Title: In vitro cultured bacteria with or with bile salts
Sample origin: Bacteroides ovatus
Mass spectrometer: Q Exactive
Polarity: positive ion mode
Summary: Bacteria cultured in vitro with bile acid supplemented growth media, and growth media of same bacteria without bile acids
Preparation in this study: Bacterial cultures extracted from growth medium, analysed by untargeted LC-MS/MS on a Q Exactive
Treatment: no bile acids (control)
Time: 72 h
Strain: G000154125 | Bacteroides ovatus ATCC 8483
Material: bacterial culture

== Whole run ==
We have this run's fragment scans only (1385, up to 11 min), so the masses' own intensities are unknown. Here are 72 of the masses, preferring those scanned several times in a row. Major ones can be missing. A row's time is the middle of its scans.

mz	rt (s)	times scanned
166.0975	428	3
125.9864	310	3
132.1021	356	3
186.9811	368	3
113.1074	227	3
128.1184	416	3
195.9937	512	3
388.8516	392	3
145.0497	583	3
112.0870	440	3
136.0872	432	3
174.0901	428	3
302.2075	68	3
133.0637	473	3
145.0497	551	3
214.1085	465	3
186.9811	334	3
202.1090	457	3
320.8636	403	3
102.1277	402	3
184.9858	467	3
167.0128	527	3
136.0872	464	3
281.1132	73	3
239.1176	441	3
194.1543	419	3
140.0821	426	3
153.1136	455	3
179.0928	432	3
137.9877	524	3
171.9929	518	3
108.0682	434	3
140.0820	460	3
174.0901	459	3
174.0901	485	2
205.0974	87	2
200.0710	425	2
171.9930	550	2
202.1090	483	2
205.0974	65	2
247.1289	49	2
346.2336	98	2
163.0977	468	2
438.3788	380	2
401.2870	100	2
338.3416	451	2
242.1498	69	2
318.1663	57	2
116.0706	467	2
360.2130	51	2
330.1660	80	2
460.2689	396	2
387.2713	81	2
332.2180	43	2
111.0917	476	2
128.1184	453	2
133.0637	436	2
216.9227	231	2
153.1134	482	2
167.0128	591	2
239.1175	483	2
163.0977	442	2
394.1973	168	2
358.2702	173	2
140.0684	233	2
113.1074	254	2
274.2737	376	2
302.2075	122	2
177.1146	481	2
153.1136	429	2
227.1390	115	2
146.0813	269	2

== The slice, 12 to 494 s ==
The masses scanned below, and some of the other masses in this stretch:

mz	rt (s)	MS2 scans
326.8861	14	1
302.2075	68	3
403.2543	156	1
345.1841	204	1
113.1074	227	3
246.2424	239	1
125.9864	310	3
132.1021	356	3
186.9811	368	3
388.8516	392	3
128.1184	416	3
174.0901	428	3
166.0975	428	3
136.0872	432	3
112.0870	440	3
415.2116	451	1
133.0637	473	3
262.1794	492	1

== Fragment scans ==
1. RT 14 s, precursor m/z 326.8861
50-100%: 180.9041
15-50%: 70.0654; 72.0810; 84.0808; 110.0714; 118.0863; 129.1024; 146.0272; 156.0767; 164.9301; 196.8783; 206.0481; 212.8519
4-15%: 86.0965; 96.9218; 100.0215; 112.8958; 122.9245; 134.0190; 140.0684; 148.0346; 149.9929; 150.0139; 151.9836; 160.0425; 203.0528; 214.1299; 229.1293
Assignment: Small ions: 118.0863 C5H12NO2+, 110.0714 C5H8N3+, 86.0965 C5H12N+, 84.0808 C5H10N+, 72.0810 C4H10N+, 70.0654 C4H8N+. Often a marker: 110.0714 (histidine immonium), 84.0808 (lysine or pipecolate immonium), 70.0654 (proline immonium); isomers are possible.

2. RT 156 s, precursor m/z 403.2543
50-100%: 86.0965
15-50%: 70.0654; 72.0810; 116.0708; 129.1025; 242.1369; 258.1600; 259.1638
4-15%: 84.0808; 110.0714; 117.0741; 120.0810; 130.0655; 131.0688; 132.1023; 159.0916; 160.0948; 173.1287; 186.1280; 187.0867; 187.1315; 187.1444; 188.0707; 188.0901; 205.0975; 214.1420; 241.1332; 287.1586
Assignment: Ion C18H35N4O6+, likely [M+H]+ of C18H34N4O6; structure open. Confidence 0.87.
Peak assignments: 258.1600 = C15H20N3O+ | 242.1369 = C10H18N4O3+• | 241.1332 = C15H17N2O+ | 205.0975 = C11H13N2O2+ | 188.0707 = C11H10NO2+ | 187.1444 = C9H19N2O2+ | 187.0867 = C11H11N2O+ | 186.1280 = C13H16N+ | 173.1287 = C8H17N2O2+ | 159.0916 = C10H11N2+ | 132.1023 = C6H14NO2+ | 130.0655 = C9H8N+ | 129.1025 = C6H13N2O+ | 120.0810 = C8H10N+ | 116.0708 = C5H10NO2+ | 110.0714 = C5H8N3+ | 86.0965 = C5H12N+ | 84.0808 = C5H10N+ | 72.0810 = C4H10N+ | 70.0654 = C4H8N+

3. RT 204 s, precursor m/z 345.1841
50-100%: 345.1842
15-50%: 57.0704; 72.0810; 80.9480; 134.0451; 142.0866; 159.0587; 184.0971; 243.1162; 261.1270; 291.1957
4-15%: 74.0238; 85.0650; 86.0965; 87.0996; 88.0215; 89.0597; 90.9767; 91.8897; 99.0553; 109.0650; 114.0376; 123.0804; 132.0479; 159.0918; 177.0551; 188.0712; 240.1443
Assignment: Ion formula probably C16H29N2O4S+. Confidence 0.59.
Possible structures for C16H30N2O5S [M+H-H2O]+ (probability): 0.14 CC(C)(C)C(=O)OCC(C)(C)C(O)C(=O)NCCC(=O)NCCS | 0.86 none of these
Peak assignments: 345.1842 = C16H29N2O4S+ precursor | 261.1270 = C11H21N2O3S+ | 243.1162 = C11H19N2O2S+ | 188.0712 = C11H10NO2+ | 184.0971 = C9H14NO3+ | 177.0551 = C10H9O3+ | 159.0918 = C10H11N2+ | 159.0587 = C6H11N2OS+ | 142.0866 = C7H12NO2+ | 134.0451 = C4H8NO4+ | 132.0479 = C5H10NOS+ | 123.0804 = C8H11O+ | 114.0376 = C5H8NS+ | 109.0650 = C7H9O+ | 99.0553 = C4H7N2O+ | 88.0215 = C3H6NS+ | 86.0965 = C5H12N+ | 85.0650 = C5H9O+ | 74.0238 = C2H4NO2+ | 72.0810 = C4H10N+ | 57.0704 = C4H9+

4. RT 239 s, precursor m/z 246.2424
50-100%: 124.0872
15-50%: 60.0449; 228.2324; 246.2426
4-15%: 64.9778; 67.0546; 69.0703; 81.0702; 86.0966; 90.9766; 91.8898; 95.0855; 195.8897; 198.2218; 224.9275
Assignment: Losses from the precursor: H2O to 228.2324. Small ions: 86.0966 C5H12N+, 60.0449 C2H6NO+.

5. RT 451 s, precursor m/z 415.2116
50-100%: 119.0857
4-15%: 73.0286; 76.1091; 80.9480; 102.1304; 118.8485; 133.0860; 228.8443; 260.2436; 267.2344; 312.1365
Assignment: Ion formula C24H31O6+; adduct and structure open. Confidence 0.96.
Peak assignments: 119.0857 = C9H11+ | 73.0286 = C3H5O2+

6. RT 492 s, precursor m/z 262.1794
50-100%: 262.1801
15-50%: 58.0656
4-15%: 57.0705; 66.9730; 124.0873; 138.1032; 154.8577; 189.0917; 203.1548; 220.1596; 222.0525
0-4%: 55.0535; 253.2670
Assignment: Ion formula probably C16H24NO2+. This scan alone may not settle the call. Confidence 0.86.
Possible structures for C16H25NO3 [M+H-H2O]+ (probability): 0.22 Axomadol, COc1cccc(C2(O)CC(O)CCC2CN(C)C)c1 | 0.78 none of these
Peak assignments: 262.1801 = C16H24NO2+ precursor | 189.0917 = C12H13O2+ | 58.0656 = C3H8N+ | 57.0705 = C4H9+ | 55.0535 = C4H7+

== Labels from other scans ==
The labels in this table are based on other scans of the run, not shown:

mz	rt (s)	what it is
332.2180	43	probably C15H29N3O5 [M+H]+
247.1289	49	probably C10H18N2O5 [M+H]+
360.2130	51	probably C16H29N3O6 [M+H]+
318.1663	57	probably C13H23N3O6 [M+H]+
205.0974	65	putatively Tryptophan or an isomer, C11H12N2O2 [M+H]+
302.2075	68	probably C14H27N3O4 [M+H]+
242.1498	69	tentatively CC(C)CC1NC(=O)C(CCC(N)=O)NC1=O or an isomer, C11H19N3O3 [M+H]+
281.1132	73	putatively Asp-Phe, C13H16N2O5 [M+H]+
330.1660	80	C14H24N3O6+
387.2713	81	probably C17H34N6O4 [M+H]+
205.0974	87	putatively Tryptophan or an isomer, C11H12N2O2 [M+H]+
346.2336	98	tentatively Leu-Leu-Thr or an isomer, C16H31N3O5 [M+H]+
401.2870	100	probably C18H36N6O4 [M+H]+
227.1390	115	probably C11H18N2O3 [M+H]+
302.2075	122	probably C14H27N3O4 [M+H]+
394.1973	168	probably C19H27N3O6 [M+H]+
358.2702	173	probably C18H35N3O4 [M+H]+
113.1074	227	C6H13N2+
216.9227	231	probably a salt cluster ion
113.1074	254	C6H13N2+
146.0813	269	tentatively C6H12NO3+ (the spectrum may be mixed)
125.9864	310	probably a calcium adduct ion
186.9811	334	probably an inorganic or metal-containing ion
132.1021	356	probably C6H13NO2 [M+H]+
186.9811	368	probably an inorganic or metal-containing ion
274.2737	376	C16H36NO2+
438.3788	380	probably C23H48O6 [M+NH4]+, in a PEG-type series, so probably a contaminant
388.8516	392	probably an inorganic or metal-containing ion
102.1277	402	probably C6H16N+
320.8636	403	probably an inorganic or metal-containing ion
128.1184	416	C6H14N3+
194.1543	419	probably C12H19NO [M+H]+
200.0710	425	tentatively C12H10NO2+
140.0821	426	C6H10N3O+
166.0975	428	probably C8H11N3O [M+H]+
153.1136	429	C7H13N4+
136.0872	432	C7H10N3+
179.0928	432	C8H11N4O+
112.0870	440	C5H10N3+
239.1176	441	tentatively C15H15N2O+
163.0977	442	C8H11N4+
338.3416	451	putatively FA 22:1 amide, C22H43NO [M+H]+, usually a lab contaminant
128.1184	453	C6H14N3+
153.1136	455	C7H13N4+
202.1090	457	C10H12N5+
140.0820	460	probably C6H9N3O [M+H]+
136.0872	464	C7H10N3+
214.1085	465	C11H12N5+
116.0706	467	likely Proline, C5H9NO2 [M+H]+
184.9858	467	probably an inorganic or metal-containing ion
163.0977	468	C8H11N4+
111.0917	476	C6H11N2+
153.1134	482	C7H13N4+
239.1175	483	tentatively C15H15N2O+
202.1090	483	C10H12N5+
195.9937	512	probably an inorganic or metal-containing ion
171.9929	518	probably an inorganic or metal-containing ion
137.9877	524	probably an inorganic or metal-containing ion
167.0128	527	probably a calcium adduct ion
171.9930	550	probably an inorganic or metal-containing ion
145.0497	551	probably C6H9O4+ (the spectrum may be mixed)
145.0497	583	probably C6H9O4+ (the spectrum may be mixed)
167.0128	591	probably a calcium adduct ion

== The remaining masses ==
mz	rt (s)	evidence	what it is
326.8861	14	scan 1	unknown
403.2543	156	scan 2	probably C18H34N4O6 [M+H]+
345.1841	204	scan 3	tentatively C16H29N2O4S+
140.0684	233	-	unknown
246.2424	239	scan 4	unknown
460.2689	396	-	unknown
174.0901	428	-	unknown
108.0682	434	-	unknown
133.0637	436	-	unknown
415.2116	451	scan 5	C24H31O6+
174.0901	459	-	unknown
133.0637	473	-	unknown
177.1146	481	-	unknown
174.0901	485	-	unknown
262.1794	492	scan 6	tentatively C16H24NO2+